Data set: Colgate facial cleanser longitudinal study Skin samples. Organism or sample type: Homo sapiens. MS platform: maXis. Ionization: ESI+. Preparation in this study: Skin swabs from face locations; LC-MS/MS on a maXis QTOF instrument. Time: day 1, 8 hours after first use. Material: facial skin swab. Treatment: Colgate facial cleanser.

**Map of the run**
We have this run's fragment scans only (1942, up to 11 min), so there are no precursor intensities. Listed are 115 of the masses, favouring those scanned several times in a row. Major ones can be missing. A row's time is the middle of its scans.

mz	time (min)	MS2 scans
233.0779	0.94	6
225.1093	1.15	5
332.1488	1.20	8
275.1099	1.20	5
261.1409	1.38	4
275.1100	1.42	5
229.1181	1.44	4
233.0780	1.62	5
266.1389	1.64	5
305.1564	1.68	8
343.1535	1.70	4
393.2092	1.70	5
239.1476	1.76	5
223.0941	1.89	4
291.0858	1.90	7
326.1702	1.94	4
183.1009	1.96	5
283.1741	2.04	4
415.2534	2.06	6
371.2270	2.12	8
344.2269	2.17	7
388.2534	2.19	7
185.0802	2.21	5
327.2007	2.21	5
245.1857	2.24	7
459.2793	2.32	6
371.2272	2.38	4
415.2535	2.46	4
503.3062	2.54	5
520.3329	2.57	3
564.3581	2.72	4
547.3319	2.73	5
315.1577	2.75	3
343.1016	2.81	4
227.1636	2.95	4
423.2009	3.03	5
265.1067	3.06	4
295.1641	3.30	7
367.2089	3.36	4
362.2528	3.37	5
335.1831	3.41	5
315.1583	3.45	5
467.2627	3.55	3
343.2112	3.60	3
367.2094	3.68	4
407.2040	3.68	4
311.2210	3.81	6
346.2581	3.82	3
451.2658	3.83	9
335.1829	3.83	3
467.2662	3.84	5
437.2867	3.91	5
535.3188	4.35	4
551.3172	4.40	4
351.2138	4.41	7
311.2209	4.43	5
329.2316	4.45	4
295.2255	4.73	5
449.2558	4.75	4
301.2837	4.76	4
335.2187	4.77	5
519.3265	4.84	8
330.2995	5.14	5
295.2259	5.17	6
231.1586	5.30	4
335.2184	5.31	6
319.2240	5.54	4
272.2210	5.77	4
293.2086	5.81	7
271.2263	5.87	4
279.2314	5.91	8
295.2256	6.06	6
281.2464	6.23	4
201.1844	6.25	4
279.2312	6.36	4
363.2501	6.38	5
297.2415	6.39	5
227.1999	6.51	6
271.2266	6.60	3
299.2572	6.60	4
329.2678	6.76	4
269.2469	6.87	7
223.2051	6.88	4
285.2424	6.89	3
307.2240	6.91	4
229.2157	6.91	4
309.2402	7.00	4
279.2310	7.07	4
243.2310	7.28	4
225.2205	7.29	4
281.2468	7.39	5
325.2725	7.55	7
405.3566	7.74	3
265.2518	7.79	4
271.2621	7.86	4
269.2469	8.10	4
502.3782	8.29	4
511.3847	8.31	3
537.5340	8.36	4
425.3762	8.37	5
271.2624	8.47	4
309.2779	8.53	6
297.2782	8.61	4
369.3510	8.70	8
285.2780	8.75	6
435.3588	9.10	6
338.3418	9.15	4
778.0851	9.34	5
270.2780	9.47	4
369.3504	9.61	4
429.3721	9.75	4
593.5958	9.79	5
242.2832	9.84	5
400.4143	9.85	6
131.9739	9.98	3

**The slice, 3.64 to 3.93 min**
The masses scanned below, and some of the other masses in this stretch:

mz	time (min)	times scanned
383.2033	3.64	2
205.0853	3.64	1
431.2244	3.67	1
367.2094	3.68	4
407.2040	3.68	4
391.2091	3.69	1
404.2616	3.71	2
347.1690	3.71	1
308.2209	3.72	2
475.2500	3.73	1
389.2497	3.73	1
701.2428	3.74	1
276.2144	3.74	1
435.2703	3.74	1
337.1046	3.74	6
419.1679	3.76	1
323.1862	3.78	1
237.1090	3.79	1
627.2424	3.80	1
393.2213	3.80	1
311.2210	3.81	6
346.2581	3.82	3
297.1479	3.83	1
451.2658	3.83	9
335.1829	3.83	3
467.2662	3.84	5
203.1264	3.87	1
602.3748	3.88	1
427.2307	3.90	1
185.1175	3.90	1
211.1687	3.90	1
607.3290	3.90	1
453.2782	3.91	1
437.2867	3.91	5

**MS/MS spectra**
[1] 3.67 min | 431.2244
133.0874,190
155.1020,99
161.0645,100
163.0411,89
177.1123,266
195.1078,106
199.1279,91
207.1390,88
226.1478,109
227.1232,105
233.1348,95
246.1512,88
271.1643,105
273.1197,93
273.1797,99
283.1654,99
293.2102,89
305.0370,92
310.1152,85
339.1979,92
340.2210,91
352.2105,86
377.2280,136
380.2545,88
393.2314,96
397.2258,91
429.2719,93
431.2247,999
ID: Best ion formula, uncertain: C19H36NaO9+. Another ion of the same compound would help confirm this.

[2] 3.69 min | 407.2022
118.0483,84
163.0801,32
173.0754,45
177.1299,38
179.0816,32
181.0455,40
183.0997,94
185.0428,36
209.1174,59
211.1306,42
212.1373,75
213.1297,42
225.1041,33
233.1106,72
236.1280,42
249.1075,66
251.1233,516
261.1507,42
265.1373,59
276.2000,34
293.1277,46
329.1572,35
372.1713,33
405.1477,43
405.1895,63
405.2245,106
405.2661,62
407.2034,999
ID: Best ion formula, uncertain: C22H31O7+. A better scan would help confirm this.

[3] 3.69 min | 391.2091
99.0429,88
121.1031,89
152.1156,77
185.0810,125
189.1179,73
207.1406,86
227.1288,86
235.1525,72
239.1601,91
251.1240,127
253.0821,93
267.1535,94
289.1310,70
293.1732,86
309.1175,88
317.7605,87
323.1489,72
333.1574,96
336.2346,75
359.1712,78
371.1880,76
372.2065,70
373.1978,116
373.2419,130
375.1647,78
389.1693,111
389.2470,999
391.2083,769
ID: Best ion formula, uncertain: C20H32NaO6+. A better scan would help confirm this.

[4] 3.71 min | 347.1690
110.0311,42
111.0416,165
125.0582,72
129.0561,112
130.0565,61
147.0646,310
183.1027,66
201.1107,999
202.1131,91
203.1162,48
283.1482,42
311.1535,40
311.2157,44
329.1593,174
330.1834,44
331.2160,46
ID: Best ion formula, uncertain: C16H27O8+.
Peaks:
  m/z 329.1593 C16H25O7+ (H2O lost)
  m/z 201.1107 C10H17O4+
  m/z 183.1027 C10H15O3+
  m/z 147.0646 C6H11O4+
  m/z 125.0582 C7H9O2+
Candidates for C16H26O8 [M+H]+, with the chance of each:
  0.18 6-[4-(5-carboxypentanoyloxy)butoxy]-6-oxohexanoic acid, O=C(O)CCCCC(=O)OCCCCOC(=O)CCCCC(=O)O
  0.82 other

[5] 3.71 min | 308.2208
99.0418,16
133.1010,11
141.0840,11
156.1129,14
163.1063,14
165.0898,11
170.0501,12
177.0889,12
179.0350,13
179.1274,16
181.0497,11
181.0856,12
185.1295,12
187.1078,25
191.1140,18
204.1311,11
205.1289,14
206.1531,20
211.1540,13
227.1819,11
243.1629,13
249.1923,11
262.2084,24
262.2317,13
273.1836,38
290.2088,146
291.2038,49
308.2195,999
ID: Ion C18H30NO3+, likely [M+H]+ of C18H29NO3; structure open.
Peaks:
  m/z 308.2195 precursor
  m/z 290.2088 C18H28NO2+ (H2O lost)
  m/z 273.1836 C18H25O2+ (H2O + NH3 lost)
  m/z 206.1531 C13H20NO+
  m/z 181.0856 C10H13O3+
  m/z 165.0898 C10H13O2+
  m/z 133.1010 C10H13+

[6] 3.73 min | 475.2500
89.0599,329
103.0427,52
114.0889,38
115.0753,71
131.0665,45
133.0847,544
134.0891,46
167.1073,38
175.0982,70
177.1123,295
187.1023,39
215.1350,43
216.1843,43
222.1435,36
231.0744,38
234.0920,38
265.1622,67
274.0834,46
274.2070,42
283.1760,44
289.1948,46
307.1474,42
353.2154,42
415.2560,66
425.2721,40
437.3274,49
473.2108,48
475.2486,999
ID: Ion C21H40NaO10+, likely [M+Na]+ of C21H40O10; structure open. Another ion of the same compound would help confirm this.
Peaks:
  m/z 475.2486 precursor
  m/z 415.2560 C18H39O10+ (C3HNa lost)
  m/z 353.2154 C16H33O8+
  m/z 283.1760 C12H27O7+
  m/z 265.1622 C12H25O6+
  m/z 177.1123 C8H17O4+
  m/z 167.1073 C10H15O2+
  m/z 133.0847 C6H13O3+
  m/z 115.0753 C6H11O2+
  m/z 89.0599 C4H9O2+

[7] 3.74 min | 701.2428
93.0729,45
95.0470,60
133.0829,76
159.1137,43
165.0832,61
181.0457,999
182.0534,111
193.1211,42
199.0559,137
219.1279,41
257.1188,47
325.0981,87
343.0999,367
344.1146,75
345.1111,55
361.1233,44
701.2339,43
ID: Best ion formula, uncertain: C35H41O15+. A better scan would help confirm this. Some main peaks are unassigned, so the spectrum may be mixed.

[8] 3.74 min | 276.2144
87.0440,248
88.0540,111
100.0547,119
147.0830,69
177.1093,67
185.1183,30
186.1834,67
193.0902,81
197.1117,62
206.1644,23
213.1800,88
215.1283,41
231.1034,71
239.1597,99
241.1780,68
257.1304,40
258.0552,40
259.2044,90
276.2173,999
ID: Mass differences fit H2O + NH3 to 241.1780. Formula: undetermined. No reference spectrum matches.

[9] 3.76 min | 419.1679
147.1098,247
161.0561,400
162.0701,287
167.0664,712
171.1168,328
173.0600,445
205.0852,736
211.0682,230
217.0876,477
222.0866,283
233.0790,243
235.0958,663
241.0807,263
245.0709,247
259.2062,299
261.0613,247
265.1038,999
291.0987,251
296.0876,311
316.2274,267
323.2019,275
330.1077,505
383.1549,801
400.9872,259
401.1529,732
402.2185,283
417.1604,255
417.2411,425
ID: Best ion formula, uncertain: C22H27O8+. Some main peaks are unassigned, so the spectrum may be mixed.

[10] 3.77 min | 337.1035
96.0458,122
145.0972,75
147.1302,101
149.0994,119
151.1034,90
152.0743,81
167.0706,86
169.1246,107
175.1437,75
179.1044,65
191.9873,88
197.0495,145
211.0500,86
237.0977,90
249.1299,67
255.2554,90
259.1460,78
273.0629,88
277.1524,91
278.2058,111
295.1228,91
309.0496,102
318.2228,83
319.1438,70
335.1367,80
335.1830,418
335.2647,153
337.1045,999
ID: Best ion formula, uncertain: C18H18NaO5+. Another ion of the same compound would help confirm this.

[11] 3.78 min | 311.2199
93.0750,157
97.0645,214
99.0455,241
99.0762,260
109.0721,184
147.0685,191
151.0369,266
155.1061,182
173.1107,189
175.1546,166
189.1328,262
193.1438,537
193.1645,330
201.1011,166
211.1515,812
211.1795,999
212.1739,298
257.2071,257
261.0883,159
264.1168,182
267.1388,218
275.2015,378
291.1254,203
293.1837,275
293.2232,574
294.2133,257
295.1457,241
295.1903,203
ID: Composition C18H31O4+; not identified further. A better scan would help confirm this. Some main peaks are unassigned, so the spectrum may be mixed.

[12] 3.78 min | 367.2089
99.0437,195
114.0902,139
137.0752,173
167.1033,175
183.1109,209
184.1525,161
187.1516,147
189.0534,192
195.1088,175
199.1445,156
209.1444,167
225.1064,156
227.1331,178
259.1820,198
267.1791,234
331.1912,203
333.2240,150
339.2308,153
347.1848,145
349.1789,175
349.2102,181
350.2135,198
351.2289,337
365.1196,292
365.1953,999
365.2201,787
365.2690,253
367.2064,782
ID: Best ion formula, uncertain: C18H32NaO6+. A better scan would help confirm this. Some main peaks are unassigned, so the spectrum may be mixed.

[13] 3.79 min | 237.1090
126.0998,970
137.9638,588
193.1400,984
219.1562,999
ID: Best ion formula, uncertain: C11H18NaO4+. A better scan would help confirm this.

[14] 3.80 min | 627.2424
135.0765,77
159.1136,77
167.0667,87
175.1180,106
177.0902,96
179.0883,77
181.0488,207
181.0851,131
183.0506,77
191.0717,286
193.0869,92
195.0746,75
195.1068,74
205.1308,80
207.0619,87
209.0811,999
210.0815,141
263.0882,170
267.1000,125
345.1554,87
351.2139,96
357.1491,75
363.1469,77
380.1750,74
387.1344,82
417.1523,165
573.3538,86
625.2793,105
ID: Best ion formula, uncertain: C31H40NaO12+. A better scan would help confirm this.
Peaks:
  m/z 363.1469 C12H27O12+
  m/z 357.1491 C15H26NaO8+
  m/z 345.1554 C16H25O8+
  m/z 263.0882 C12H16NaO5+
  m/z 209.0811 C11H13O4+
  m/z 207.0619 C9H12NaO4+
  m/z 193.0869 C11H13O3+
  m/z 183.0506 C5H11O7+
  m/z 181.0851 C10H13O3+
  m/z 181.0488 C9H9O4+
  m/z 177.0902 C11H13O2+
  m/z 167.0667 C7H12NaO3+
  m/z 135.0765 C7H12NaO+

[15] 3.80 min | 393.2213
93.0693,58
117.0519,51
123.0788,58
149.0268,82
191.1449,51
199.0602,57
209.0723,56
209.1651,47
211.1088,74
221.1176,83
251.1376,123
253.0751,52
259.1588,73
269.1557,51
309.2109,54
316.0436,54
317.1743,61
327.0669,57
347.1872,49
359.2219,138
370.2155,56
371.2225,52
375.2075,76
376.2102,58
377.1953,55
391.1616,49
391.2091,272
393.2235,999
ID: Best ion formula, uncertain: C20H34NaO6+. A better scan would help confirm this.

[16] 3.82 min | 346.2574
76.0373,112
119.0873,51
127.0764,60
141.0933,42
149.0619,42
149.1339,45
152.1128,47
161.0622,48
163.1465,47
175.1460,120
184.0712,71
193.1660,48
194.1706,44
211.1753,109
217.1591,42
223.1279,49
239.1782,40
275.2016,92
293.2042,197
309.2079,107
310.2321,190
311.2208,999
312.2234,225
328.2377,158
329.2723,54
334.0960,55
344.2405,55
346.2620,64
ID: Best ion formula, uncertain: C18H36NO5+.

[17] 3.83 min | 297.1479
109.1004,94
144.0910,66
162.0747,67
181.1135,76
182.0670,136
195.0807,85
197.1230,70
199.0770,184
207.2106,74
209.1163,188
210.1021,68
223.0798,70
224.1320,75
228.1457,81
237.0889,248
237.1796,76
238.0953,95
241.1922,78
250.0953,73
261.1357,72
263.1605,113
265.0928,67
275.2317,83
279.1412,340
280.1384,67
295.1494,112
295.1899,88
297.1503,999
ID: Ion C19H21O3+, likely [M+H]+ of C19H20O3; structure open.

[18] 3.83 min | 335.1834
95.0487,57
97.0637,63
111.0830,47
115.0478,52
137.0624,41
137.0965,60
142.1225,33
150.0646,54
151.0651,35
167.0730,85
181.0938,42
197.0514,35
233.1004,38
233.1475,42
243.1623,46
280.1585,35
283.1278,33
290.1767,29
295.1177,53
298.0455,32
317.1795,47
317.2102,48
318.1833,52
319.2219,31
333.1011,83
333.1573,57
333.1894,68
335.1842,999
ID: Best ion formula, uncertain: C17H28NaO5+. A better scan would help confirm this.

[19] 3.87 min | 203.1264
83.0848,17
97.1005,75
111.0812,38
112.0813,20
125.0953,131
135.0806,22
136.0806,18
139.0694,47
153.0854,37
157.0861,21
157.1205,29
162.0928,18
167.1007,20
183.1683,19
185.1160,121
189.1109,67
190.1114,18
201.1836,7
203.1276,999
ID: Ion C10H19O4+, likely [M+H]+ of C10H18O4; structure open.
Peaks:
  m/z 203.1276 precursor
  m/z 189.1109 C9H17O4+ (CH2 lost)
  m/z 185.1160 C10H17O3+ (H2O lost)
  m/z 157.0861 C8H13O3+ (C2H6O lost)
  m/z 135.0806 C9H11O+
  m/z 125.0953 C8H13O+ (C2H6O3 lost)
  m/z 111.0812 C7H11O+ (C3H8O3 lost)
  m/z 97.1005 C7H13+
  m/z 83.0848 C6H11+
Candidates for C10H18O4 [M+H]+, with the chance of each:
  0.37 COC(=O)CCCCCCCC(=O)O
  0.07 Sebacic acid, O=C(O)CCCCCCCCC(=O)O
  0.56 other

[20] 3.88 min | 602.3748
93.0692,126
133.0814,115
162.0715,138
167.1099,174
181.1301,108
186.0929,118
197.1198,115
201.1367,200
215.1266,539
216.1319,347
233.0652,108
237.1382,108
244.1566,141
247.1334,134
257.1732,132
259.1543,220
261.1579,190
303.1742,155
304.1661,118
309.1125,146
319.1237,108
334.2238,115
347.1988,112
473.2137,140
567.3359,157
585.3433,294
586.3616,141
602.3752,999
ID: Composition C27H56NO13+; not identified further. A better scan would help confirm this.
Peaks:
  m/z 602.3752 precursor
  m/z 585.3433 C27H53O13+ (NH3 lost)
  m/z 567.3359 C27H51O12+ (H2O + NH3 lost)
  m/z 334.2238 C16H32NO6+
  m/z 319.1237 C10H23O11+
  m/z 309.1125 C19H17O4+
  m/z 303.1742 C22H23O+
  m/z 259.1543 C13H23O5+
  m/z 257.1732 C14H25O4+
  m/z 247.1334 C15H19O3+
  m/z 233.0652 C9H13O7+
  m/z 215.1266 C11H19O4+
  m/z 93.0692 C7H9+

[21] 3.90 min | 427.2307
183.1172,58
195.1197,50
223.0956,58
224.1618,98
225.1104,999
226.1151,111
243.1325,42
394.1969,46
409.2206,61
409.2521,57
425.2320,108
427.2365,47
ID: Elutes with scan 19, and together they fit one molecule, C10H18O4, as [M+H]+ there and [2M+Na]+ here. The ion is then C20H36NaO8+.
Peaks:
  m/z 409.2206 C20H34NaO7+ (H2O lost)
  m/z 223.0956 C12H15O4+
  m/z 183.1172 C14H15+

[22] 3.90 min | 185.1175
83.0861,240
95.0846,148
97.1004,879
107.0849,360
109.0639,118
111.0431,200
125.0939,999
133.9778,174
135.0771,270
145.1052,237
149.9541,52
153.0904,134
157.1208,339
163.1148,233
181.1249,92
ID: Ion C10H17O3+, likely [M+H]+ of C10H16O3; structure open.
Peaks:
  m/z 157.1208 C9H17O2+ (CO lost)
  m/z 153.0904 C9H13O2+ (CH4O lost)
  m/z 111.0431 C6H7O2+ (C4H10O lost)
  m/z 109.0639 C7H9O+ (C3H8O2 lost)
  m/z 107.0849 C8H11+ (C2H6O3 lost)
  m/z 97.1004 C7H13+ (C3H4O3 lost)
  m/z 95.0846 C7H11+ (C3H6O3 lost)
  m/z 83.0861 C6H11+
Candidates, with the chance of each:
  0.17 COC(=O)CCCCCCCC(=O)O as [M+H-H2O]+
  0.08 methyl 2,2-dimethyl-4-oxocyclohexane-1-carboxylate, COC(=O)C1CCC(=O)CC1(C)C as [M+H]+
  0.03 (6-methyl-7-oxabicyclo[4.1.0]heptan-1-yl)methyl acetate, CC(=O)OCC12CCCCC1(C)O2 as [M+H]+
  0.72 other

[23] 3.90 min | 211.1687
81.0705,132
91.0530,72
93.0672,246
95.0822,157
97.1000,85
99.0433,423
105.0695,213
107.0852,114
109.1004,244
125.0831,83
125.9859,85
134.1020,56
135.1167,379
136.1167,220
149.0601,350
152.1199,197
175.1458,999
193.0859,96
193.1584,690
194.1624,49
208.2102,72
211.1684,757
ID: Ion C13H23O2+, likely [M+H]+ of C13H22O2; structure open.
Peaks:
  m/z 211.1684 precursor
  m/z 193.1584 C13H21O+ (H2O lost)
  m/z 135.1167 C10H15+ (C3H8O2 lost)
  m/z 109.1004 C8H13+
  m/z 107.0852 C8H11+
  m/z 105.0695 C8H9+
  m/z 99.0433 C5H7O2+
  m/z 97.1000 C7H13+
  m/z 91.0530 C7H7+
  m/z 81.0705 C6H9+

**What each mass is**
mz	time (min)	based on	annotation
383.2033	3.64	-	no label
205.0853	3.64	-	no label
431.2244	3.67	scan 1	tentatively C19H36NaO9+
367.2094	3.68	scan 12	tentatively C18H32NaO6+ (the spectrum may be mixed)
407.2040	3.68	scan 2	tentatively C22H31O7+
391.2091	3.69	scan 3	tentatively C20H32NaO6+
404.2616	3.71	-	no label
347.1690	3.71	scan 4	tentatively C16H27O8+
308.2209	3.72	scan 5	probably C18H29NO3 [M+H]+
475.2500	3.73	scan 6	probably C21H40O10 [M+Na]+
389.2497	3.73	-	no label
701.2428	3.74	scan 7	tentatively C35H41O15+ (the spectrum may be mixed)
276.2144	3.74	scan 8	no label
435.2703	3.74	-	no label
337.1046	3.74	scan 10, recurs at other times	tentatively C18H18NaO5+ (perhaps background, or a peak's tail)
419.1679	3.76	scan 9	tentatively C22H27O8+ (the spectrum may be mixed)
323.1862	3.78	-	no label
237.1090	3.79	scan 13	tentatively C11H18NaO4+
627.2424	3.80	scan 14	tentatively C31H40NaO12+
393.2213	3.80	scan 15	tentatively C20H34NaO6+
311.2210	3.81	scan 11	probably C18H31O4+ (the spectrum may be mixed)
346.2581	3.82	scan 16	tentatively C18H36NO5+
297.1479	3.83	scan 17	probably C19H20O3 [M+H]+
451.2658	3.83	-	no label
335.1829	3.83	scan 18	tentatively C17H28NaO5+
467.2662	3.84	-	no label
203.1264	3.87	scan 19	probably C10H18O4 [M+H]+
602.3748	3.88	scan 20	probably C27H56NO13+
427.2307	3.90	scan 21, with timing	probably [2M+Na]+ of the molecule that gives 203.1264 (C10H18O4)
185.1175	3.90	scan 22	probably C10H16O3 [M+H]+
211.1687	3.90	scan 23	probably C13H22O2 [M+H]+
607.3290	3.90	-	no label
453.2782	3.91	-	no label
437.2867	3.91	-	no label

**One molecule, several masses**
- At 3.87 min, 2 masses probably come from one molecule, C10H18O4: 203.1264 [M+H]+ and 427.2307 [2M+Na]+.